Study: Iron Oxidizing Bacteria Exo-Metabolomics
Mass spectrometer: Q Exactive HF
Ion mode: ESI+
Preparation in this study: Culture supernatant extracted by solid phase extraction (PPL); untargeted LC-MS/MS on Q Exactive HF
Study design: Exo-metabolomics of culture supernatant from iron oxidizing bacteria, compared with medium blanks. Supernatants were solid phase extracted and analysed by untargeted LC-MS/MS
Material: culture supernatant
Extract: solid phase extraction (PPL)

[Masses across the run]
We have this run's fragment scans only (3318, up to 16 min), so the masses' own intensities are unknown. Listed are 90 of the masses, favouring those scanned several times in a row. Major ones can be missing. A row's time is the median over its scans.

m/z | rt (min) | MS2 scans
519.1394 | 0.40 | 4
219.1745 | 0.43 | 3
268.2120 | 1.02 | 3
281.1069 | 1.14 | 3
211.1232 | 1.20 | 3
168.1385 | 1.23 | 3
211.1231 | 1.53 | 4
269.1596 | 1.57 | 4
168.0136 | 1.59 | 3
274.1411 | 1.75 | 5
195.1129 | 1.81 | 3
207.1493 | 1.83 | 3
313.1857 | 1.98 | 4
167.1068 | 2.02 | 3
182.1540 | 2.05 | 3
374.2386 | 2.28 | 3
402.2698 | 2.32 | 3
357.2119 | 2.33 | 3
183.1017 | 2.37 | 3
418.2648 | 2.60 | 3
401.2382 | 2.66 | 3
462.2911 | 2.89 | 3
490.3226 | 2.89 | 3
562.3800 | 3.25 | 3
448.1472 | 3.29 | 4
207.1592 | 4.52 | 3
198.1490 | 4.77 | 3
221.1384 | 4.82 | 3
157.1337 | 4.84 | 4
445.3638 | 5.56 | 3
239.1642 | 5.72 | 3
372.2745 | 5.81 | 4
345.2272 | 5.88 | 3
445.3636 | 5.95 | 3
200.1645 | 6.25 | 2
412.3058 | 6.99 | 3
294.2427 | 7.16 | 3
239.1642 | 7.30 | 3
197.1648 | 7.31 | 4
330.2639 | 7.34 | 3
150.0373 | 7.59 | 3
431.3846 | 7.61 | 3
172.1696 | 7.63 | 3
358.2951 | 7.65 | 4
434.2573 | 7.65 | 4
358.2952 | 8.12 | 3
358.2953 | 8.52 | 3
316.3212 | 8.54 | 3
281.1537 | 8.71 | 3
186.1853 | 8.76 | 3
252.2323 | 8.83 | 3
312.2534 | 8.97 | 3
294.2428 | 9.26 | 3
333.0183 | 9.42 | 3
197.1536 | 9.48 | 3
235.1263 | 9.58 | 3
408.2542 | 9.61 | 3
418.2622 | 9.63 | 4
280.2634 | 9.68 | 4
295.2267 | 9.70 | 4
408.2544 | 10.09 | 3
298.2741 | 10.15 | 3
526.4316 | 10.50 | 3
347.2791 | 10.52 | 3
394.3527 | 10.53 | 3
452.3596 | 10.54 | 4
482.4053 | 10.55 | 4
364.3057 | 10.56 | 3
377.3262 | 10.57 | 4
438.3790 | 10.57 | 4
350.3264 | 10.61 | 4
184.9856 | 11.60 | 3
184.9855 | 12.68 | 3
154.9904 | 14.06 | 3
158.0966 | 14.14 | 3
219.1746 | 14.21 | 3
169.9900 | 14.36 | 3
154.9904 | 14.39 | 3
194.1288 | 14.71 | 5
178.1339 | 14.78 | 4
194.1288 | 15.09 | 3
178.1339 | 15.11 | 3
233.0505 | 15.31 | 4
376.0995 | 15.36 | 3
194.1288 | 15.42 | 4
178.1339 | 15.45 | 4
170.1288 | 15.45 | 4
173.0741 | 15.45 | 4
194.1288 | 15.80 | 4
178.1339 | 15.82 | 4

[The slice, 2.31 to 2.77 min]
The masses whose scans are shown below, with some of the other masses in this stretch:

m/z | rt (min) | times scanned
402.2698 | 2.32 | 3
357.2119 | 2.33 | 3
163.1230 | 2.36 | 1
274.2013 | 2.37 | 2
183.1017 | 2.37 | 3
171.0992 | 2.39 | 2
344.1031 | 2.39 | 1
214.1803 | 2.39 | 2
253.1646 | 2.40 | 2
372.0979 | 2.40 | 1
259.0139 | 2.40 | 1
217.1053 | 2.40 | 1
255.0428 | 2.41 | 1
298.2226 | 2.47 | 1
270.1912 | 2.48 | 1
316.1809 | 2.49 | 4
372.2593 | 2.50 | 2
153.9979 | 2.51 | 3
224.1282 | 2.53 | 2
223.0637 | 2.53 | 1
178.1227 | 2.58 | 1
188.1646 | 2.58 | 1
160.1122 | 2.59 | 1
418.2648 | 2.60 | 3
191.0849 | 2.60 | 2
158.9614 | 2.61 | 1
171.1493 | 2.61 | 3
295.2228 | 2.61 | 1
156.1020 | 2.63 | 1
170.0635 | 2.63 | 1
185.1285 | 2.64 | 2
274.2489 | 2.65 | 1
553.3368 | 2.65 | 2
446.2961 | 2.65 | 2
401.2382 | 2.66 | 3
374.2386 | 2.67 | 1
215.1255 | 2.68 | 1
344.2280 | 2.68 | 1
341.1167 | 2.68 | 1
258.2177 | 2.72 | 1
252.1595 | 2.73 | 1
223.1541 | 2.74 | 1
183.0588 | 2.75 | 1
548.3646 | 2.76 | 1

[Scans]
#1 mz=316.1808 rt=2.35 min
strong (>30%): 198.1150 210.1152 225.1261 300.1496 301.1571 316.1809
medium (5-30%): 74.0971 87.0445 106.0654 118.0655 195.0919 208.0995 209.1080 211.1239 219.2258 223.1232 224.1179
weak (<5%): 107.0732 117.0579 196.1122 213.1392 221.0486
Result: Ion formula probably C21H22N3+. (p = 0.77).
Chance of each structure for C21H21N3 [M+H]+:
- CC1=CC(=C(c2ccc(N)cc2)c2ccc(N)c(C)c2)C=CC1=N: 27%
- CN=C1C=CC(=C(c2ccc(N)cc2)c2ccc(NC)cc2)C=C1: 4%
- something else: 69%

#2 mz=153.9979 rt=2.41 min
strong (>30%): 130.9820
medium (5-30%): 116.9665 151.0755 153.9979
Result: Likely inorganic or metal-containing ion. (p = 0.80)

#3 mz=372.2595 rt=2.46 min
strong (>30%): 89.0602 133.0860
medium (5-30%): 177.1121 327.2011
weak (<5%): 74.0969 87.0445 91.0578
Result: C16H38NO8+; most likely C16H34O8 as [M+NH4]+. No structure assigned. (p = 0.93).
Chance of each structure for C16H34O8 [M+NH4]+:
- CCOCCOCCOCCOCCOCCOCCOCCO: 20%
- something else: 80%

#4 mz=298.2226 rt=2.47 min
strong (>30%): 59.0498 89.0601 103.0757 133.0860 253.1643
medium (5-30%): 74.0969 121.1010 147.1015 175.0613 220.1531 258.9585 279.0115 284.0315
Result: Neutral losses: C2H7N to 253.1643. Ion formula probably C13H32NO6+. (p = 0.69)

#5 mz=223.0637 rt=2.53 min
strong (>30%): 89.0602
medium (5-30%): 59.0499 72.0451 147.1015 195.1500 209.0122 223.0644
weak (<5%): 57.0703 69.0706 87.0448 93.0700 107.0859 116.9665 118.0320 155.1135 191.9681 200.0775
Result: Small ions: 147.1015 C7H15O3+, 89.0602 C4H9O2+.

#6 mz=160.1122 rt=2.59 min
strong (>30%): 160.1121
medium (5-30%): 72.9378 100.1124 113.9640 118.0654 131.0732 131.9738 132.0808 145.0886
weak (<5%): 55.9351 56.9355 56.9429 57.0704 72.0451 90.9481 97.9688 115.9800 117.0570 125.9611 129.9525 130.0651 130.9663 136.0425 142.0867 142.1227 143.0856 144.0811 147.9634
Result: Neutral losses: C2H4 to 132.0808, C3H6 to 118.0654. Ion formula C11H14N+; adduct and structure open.

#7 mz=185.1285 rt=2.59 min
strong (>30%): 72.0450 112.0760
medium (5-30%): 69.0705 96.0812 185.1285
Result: C9H17N2O2+; most likely C9H16N2O2 as [M+H]+. No structure assigned. (p = 0.85).
Chance of each structure for C9H16N2O2 [M+H]+:
- N,N-dimethyl-2-oxo-2-piperidin-1-ylacetamide, CN(C)C(=O)C(=O)N1CCCCC1: 11%
- CN(C)C(=O)C1CCCCC(=O)N1 (in silico): 3%
- something else: 86%

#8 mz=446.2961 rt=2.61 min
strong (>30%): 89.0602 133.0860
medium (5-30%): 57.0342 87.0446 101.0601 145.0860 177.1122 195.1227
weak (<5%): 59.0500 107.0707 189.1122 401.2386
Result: C19H44NO10+; most likely C19H40O10 as [M+NH4]+. No structure assigned. (p = 0.96)

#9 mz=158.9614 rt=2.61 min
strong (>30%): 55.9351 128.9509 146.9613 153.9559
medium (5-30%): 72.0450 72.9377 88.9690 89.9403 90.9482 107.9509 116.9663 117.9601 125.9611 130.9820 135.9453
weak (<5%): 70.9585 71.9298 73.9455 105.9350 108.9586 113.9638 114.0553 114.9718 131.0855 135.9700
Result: Likely salt cluster ion. (p = 0.80)

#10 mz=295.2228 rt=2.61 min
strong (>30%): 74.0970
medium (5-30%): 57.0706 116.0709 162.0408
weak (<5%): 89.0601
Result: Small ions: 74.0970 C4H12N+. Ranked ion formulas (unconfirmed): C13H31N2O5+ 0.28.

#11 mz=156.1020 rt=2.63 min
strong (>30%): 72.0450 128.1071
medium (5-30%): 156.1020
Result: Ion formula C8H14NO2+; adduct and structure open. (p = 1.00)

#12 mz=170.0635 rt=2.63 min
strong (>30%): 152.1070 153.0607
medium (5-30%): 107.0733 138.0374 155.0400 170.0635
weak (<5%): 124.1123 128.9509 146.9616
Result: Ion formula probably C8H12NOS+. (p = 0.65)

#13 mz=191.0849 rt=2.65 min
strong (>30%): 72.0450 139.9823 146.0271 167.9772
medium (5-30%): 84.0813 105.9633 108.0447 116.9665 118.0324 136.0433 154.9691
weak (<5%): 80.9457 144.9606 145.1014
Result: Neutral losses: C2H7N to 146.0271. C7H15N2O2S+; most likely C7H14N2O2S as [M+H]+. No structure assigned. (p = 0.87).
Chance of each structure for C7H14N2O2S [M+H]+:
- CN(C)C(=O)CSC(=O)N(C)C (in silico): 14%
- something else: 86%

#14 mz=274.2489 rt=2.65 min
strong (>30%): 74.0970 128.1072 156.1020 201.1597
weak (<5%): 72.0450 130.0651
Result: Small ions: 128.1072 C7H14NO+, 74.0970 C4H12N+.

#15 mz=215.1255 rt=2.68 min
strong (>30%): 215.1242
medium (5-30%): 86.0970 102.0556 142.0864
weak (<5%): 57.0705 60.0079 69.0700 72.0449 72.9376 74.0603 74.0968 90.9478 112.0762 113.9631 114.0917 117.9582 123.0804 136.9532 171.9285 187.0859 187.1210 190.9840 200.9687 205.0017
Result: Small ions: 142.0864 C7H12NO2+, 86.0970 C5H12N+, 74.0968 C4H12N+.

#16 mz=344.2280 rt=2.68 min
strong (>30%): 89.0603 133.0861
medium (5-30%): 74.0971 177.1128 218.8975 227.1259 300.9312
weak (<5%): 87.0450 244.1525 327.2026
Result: Best structure, with high confidence: heptaethylene glycol, OCCOCCOCCOCCOCCOCCOCCO (C14H30O8, [M+NH4]+). (p = 0.92).
Chance of each structure for C14H30O8 [M+NH4]+:
- heptaethylene glycol, OCCOCCOCCOCCOCCOCCOCCO: 92%
- something else: 8%

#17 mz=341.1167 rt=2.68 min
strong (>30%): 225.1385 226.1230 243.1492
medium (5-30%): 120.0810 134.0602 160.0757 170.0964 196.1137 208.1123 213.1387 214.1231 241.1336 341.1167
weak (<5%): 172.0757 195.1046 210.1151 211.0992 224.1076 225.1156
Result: Reads as calcium adduct ion (CaC17H21N2O3+). (p = 0.51)

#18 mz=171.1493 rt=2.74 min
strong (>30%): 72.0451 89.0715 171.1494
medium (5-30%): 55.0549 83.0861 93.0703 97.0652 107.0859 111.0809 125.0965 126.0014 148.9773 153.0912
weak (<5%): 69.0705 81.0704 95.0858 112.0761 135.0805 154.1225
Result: Tentatively 3-Cyclohexyl-1,1-dimethylurea, CN(C)C(=O)NC1CCCCC1 or a related isomer (C9H18N2O, [M+H]+). (p = 0.54).
Chance of each structure for C9H18N2O [M+H]+:
- 3-Cyclohexyl-1,1-dimethylurea, CN(C)C(=O)NC1CCCCC1: 31%
- something else: 69%

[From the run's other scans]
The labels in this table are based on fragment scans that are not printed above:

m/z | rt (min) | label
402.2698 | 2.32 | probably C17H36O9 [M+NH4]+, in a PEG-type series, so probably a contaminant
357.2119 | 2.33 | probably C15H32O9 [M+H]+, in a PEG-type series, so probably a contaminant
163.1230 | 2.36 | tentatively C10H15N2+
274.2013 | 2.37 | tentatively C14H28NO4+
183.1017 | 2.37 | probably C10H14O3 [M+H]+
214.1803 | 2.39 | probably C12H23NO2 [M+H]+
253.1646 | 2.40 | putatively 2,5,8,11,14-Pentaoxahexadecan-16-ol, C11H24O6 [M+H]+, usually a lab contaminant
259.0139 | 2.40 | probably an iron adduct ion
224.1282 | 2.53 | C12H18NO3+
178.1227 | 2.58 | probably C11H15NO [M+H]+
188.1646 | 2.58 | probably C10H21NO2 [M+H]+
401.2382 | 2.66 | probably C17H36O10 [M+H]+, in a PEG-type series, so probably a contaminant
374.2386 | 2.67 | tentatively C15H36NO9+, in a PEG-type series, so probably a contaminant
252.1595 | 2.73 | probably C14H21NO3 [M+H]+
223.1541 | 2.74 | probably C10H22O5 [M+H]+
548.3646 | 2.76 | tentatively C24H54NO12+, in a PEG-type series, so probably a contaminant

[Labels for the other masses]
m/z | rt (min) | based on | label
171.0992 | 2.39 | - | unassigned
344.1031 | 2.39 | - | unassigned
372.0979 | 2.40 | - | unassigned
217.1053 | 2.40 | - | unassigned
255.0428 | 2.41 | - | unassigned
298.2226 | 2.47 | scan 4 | tentatively C13H32NO6+
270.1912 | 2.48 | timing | probably [M+NH4]+ of the molecule that gives 253.1646 (putatively 2,5,8,11,14-Pentaoxahexadecan-16-ol), usually a lab contaminant
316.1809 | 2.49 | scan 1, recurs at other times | tentatively C21H22N3+ (perhaps background, or a peak's tail)
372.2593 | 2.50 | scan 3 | probably C16H34O8 [M+NH4]+, in a PEG-type series, so probably a contaminant
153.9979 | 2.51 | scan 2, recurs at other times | probably an inorganic or metal-containing ion (perhaps background, or a peak's tail)
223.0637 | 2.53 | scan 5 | unassigned
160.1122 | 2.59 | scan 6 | probably C11H14N+
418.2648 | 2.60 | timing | probably [M+NH4]+ of the molecule that gives 401.2382 (C17H36O10), in a PEG-type series, so probably a contaminant
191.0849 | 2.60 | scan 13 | probably C7H14N2O2S [M+H]+
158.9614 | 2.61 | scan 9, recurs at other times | probably a salt cluster ion (perhaps background, or a peak's tail)
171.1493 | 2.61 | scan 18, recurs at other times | tentatively 3-Cyclohexyl-1,1-dimethylurea or an isomer, C9H18N2O [M+H]+ (perhaps background, or a peak's tail)
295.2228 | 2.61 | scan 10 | unassigned
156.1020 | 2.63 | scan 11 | C8H14NO2+
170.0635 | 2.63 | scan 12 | tentatively C8H12NOS+
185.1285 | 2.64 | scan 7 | probably C9H16N2O2 [M+H]+
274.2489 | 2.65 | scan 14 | unassigned
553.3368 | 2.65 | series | likely an ethoxylated polymer, in a series with steps of C2H4O
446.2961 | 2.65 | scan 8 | probably C19H40O10 [M+NH4]+, in a PEG-type series, so probably a contaminant
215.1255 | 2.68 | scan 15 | unassigned
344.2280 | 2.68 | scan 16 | heptaethylene glycol, C14H30O8 [M+NH4]+, usually a lab contaminant
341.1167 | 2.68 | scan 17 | probably a calcium adduct ion
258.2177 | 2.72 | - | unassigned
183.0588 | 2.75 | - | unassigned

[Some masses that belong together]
- At 2.40 min, 2 masses probably come from one molecule, putatively 2,5,8,11,14-Pentaoxahexadecan-16-ol (C11H24O6), usually a lab contaminant: 253.1646 [M+H]+ and 270.1912 [M+NH4]+.
- At 2.66 min, 2 masses probably come from one molecule, C17H36O10, in a PEG-type series, so probably a contaminant: 401.2382 [M+H]+ and 418.2648 [M+NH4]+.